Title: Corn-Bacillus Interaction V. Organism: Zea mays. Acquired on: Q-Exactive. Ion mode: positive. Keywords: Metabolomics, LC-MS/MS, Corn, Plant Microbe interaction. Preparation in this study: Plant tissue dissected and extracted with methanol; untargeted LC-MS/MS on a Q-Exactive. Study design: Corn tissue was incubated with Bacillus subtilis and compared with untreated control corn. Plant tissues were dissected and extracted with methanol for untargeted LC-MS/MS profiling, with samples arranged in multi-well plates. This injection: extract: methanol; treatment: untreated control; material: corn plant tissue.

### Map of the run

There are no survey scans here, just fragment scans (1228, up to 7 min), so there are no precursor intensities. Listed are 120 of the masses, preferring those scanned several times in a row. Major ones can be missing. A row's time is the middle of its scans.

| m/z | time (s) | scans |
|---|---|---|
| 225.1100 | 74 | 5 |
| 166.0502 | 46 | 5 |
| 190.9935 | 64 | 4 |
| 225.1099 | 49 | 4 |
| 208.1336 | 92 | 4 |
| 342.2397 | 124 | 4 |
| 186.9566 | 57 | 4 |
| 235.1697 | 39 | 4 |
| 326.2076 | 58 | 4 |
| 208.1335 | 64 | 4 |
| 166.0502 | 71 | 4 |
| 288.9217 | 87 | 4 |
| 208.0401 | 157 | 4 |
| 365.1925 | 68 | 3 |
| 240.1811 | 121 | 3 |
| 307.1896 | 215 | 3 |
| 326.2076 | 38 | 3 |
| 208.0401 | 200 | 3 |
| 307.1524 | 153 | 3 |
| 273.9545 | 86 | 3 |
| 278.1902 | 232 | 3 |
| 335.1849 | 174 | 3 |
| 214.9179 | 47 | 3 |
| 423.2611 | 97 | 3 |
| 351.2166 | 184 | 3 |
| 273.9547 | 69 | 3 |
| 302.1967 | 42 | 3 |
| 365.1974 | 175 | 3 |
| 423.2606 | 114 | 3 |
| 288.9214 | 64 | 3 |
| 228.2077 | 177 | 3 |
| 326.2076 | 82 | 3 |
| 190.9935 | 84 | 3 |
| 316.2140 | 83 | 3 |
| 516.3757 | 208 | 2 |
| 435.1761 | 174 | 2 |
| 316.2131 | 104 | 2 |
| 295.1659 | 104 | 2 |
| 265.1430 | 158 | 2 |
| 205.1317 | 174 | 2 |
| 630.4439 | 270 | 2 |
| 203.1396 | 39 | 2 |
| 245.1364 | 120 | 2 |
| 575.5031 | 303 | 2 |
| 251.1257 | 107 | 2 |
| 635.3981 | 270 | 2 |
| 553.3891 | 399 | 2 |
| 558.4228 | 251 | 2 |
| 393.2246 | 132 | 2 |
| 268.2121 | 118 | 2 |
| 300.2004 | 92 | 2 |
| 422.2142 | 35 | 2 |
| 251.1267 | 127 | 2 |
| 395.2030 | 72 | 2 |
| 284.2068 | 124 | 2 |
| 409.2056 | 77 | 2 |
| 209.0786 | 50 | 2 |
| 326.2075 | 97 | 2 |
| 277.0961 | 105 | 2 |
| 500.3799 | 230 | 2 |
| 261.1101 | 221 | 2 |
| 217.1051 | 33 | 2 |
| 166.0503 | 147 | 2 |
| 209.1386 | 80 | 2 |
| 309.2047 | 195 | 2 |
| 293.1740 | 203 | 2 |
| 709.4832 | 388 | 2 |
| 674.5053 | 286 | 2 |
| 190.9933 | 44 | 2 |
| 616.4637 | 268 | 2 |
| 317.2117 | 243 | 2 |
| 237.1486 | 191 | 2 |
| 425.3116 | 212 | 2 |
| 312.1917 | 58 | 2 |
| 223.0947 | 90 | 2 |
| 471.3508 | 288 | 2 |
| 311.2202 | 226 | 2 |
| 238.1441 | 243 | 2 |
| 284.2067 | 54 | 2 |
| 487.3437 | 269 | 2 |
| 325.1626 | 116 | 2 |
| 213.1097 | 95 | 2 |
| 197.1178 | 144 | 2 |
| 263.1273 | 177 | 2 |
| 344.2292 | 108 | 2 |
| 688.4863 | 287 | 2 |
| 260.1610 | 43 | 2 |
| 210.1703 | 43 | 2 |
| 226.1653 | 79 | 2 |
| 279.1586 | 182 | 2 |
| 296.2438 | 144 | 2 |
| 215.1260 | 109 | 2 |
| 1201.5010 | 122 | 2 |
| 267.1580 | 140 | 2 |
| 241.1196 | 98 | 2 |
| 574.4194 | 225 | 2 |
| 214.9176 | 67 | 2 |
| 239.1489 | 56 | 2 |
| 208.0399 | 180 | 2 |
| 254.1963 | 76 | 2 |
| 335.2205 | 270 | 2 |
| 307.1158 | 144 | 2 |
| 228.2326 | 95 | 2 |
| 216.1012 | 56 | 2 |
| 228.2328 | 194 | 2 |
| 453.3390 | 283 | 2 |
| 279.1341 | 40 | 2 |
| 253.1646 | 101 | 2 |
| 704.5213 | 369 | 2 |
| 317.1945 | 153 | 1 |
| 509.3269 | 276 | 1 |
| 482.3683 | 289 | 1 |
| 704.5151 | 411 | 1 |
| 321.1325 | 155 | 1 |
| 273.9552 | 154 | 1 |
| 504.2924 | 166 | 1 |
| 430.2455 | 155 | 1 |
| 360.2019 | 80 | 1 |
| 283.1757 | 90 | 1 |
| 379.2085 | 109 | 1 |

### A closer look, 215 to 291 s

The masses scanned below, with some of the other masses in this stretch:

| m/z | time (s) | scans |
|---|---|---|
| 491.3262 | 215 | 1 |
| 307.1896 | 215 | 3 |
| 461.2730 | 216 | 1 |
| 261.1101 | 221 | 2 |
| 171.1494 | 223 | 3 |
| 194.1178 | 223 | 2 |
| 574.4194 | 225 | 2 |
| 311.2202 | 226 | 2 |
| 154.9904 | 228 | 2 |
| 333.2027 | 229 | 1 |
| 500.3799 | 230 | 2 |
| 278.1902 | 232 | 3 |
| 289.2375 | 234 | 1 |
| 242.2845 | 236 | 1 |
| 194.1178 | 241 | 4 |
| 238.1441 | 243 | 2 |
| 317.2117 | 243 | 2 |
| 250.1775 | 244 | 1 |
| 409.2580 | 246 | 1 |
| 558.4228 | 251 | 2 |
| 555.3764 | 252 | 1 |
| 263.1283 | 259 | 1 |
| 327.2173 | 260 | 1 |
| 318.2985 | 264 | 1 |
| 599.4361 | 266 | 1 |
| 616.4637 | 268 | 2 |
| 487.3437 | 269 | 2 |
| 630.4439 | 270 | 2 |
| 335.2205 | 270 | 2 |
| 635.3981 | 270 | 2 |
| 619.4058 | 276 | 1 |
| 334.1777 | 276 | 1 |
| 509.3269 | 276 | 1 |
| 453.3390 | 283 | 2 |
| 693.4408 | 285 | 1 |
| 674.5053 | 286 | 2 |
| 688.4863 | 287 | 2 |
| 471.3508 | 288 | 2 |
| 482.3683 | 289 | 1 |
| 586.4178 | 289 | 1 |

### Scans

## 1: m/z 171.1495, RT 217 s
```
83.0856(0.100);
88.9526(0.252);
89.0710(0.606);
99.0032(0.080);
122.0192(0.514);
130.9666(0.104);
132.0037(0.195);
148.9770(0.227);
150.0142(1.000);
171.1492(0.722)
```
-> Ion formula probably C9H19N2O+. The call may need more than this one scan. Much of the strong signal is not assigned to this ion.

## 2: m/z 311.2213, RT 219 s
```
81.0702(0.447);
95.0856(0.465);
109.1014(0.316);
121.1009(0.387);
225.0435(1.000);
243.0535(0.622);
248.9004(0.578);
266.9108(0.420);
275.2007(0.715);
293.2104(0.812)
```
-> Ion formula C18H31O4+; adduct and structure open.

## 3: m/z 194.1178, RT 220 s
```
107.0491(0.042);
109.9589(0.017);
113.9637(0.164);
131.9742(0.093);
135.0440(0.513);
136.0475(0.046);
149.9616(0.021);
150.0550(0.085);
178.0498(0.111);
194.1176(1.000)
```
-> Ion C11H16NO2+, likely [M+H]+ of C11H15NO2; structure open. Estimated probability 0.73.
Fragment ions: 107.0491: C7H7O+ (C4H9NO lost); 135.0440: C8H7O2+ (C3H9N lost); 150.0550: C8H8NO2+ (C3H8 lost); 194.1176: precursor

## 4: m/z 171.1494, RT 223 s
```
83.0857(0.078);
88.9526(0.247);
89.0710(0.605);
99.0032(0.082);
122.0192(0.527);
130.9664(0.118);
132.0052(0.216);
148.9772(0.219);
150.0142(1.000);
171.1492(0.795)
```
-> Ion formula probably C9H19N2O+. The call may need more than this one scan. Much of the strong signal is not assigned to this ion.

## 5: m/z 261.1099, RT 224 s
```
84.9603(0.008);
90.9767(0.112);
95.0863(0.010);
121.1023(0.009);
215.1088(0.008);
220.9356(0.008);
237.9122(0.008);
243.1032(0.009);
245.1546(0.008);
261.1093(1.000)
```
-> Ion formula probably C13H18NaO4+. A better scan would help confirm this.

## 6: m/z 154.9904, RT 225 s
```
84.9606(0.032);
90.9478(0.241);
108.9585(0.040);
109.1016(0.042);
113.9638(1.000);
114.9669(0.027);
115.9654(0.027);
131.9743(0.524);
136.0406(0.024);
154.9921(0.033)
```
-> Likely inorganic or metal-containing ion. Estimated probability 0.80.

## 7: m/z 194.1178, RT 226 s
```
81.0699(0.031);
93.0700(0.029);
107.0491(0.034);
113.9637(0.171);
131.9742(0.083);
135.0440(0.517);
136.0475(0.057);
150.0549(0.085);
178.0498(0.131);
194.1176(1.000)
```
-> Ion C11H16NO2+, likely [M+H]+ of C11H15NO2; structure open. Estimated probability 0.72.
Fragment ions: 81.0699: C6H9+; 93.0700: C7H9+; 107.0491: C7H7O+ (C4H9NO lost); 135.0440: C8H7O2+ (C3H9N lost); 150.0549: C8H8NO2+ (C3H8 lost); 194.1176: precursor

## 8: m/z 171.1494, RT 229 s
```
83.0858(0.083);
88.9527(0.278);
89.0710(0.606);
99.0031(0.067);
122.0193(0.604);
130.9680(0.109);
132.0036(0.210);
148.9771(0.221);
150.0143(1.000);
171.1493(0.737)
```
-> Ion formula probably C9H19N2O+. The call may need more than this one scan. Much of the strong signal is not assigned to this ion.

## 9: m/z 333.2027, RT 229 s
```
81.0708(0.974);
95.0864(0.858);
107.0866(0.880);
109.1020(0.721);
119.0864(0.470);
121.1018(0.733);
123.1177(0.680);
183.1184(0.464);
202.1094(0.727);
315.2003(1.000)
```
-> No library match. No confident formula. Fragments with one fitting formula: 123.1177 C9H15+, 121.1018 C9H13+, 119.0864 C9H11+, 109.1020 C8H13+, 107.0866 C8H11+, 95.0864 C7H11+, 81.0708 C6H9+.

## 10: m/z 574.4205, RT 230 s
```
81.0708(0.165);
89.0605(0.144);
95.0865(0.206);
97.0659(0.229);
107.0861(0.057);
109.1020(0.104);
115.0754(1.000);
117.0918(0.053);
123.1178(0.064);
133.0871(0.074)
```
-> Ion C27H60NO11+, likely [M+NH4]+ of C27H56O11; structure open. A better scan would help confirm this. Estimated probability 0.77.
Fragment ions: 81.0708: C6H9+; 89.0605: C4H9O2+; 95.0865: C7H11+; 97.0659: C6H9O+; 107.0861: C8H11+; 109.1020: C8H13+; 115.0754: C6H11O2+; 117.0918: C6H13O2+; 123.1178: C9H15+; 133.0871: C6H13O3+
Structure candidates for C27H56O11 [M+NH4]+, most likely first: CC(CO)OCC(C)OCC(C)OCC(C)OCC(C)OCC(C)OCC(C)OCCOCCOCCO (in silico), p=0.10; none of these, p=0.90

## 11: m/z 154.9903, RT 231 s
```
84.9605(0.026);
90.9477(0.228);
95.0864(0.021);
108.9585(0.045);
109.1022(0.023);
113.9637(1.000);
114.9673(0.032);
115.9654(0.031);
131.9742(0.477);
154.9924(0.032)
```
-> Likely inorganic or metal-containing ion. Estimated probability 0.80.

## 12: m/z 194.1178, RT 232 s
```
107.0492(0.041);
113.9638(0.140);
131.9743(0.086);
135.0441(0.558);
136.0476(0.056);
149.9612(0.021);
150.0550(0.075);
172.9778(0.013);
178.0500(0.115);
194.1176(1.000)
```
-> Ion C11H16NO2+, likely [M+H]+ of C11H15NO2; structure open. Estimated probability 0.74.
Fragment ions: 107.0492: C7H7O+ (C4H9NO lost); 135.0441: C8H7O2+ (C3H9N lost); 150.0550: C8H8NO2+ (C3H8 lost); 194.1176: precursor

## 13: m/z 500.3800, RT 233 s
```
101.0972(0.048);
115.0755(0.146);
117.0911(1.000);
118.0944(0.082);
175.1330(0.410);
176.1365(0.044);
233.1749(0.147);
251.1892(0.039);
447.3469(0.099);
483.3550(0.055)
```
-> [M+NH4]+ of C24H50O9, probably PPG (8), CC(O)COC(C)COC(C)COC(C)COC(C)COC(C)COC(C)COC(C)CO. Estimated probability 0.77.
Fragment ions: 101.0972: C6H13O+; 115.0755: C6H11O2+; 117.0911: C6H13O2+; 175.1330: C9H19O3+; 233.1749: C12H25O4+; 483.3550: C24H51O9+ (NH3 lost)
Structure candidates for C24H50O9 [M+NH4]+, most likely first: PPG (8), CC(O)COC(C)COC(C)COC(C)COC(C)COC(C)COC(C)COC(C)CO, p=0.77; OCCCOCCCOCCCOCCCOCCCOCCCOCCCOCCCO, p=0.05; CC(O)COC(C)COC(C)COC(C)COCC(C)OCC(C)OCC(C)OCC(C)O, p=0.04; none of these, p=0.14

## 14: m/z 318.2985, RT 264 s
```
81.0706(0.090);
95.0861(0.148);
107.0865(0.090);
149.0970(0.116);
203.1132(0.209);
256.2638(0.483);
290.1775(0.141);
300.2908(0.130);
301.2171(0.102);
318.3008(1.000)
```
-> Ion formula C18H40NO3+; adduct and structure open. A better scan would help confirm this. Estimated probability 0.94.
Fragment ions: 81.0706: C6H9+; 95.0861: C7H11+; 107.0865: C8H11+; 256.2638: C16H34NO+ (C2H6O2 lost); 300.2908: C18H38NO2+ (H2O lost); 318.3008: precursor

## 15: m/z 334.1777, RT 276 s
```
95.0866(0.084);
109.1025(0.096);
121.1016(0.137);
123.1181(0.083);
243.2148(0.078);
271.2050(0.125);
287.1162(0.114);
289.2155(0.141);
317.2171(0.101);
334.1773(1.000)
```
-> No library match. No confident formula. Fragments with one fitting formula: 121.1016 C9H13+, 95.0866 C7H11+.

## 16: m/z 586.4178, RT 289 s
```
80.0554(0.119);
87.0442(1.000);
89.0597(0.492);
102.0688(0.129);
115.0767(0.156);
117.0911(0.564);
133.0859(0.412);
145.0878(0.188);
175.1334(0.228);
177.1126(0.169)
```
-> Ion C28H60NO11+, likely [M+NH4]+ of C28H56O11; structure open. Estimated probability 0.83.
Fragment ions: 87.0442: C4H7O2+; 89.0597: C4H9O2+; 117.0911: C6H13O2+; 133.0859: C6H13O3+; 175.1334: C9H19O3+; 177.1126: C8H17O4+

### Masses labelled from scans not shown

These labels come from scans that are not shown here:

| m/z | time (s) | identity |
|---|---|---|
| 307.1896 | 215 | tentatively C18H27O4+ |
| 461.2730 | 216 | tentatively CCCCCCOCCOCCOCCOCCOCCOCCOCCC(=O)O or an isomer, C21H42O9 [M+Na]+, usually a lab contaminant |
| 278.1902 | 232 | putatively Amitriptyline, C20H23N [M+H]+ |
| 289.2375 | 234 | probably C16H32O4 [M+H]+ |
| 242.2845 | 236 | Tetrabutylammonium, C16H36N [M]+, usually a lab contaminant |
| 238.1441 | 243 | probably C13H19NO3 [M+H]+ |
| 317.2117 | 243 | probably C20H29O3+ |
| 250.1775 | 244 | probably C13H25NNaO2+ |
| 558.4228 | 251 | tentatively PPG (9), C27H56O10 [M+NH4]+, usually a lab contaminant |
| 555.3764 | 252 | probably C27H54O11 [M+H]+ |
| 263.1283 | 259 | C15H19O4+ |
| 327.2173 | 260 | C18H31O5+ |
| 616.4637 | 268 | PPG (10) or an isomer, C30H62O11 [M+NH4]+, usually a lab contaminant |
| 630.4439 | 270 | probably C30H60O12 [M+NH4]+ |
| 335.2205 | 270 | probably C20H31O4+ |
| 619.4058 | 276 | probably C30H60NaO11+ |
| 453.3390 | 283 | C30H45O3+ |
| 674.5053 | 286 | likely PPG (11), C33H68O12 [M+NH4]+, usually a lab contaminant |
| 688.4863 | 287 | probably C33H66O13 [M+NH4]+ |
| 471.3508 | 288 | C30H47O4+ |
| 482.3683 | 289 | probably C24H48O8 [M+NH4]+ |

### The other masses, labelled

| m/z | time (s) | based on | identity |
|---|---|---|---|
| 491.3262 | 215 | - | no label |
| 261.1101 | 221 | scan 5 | tentatively C13H18NaO4+ |
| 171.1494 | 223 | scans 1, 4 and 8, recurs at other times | tentatively C9H19N2O+ (the spectrum may be mixed) (perhaps background, or a peak's tail) |
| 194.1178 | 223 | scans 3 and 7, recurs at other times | probably C11H15NO2 [M+H]+ (perhaps background, or a peak's tail) |
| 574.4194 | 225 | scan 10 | probably C27H56O11 [M+NH4]+, in a PEG-type series, so probably a contaminant |
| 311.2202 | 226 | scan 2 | probably C18H31O4+ |
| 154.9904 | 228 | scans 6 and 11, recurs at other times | probably an inorganic or metal-containing ion (perhaps background, or a peak's tail) |
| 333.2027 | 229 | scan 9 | no label |
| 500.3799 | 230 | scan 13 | likely PPG (8), C24H50O9 [M+NH4]+, usually a lab contaminant |
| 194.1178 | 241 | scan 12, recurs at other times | probably C11H15NO2 [M+H]+ (perhaps background, or a peak's tail) |
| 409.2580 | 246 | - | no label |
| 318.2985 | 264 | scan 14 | probably C18H40NO3+ |
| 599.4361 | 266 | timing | probably [M+H]+ of the molecule that gives 616.4637 (PPG (10) or an isomer), usually a lab contaminant |
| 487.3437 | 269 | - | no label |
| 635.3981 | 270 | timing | probably [M+Na]+ of the molecule that gives 630.4439 (C30H60O12) |
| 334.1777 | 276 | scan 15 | no label |
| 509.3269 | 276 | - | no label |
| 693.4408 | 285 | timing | probably [M+Na]+ of the molecule that gives 688.4863 (C33H66O13) |
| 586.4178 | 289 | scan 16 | probably C28H56O11 [M+NH4]+ |

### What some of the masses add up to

- At 268 s, 2 masses probably come from one molecule, PPG (10) or an isomer (C30H62O11), usually a lab contaminant: 616.4637 [M+NH4]+ and 599.4361 [M+H]+.
- At 270 s, 2 masses probably come from one molecule, C30H60O12: 630.4439 [M+NH4]+ and 635.3981 [M+Na]+.
- At 287 s, 2 masses probably come from one molecule, C33H66O13: 688.4863 [M+NH4]+ and 693.4408 [M+Na]+.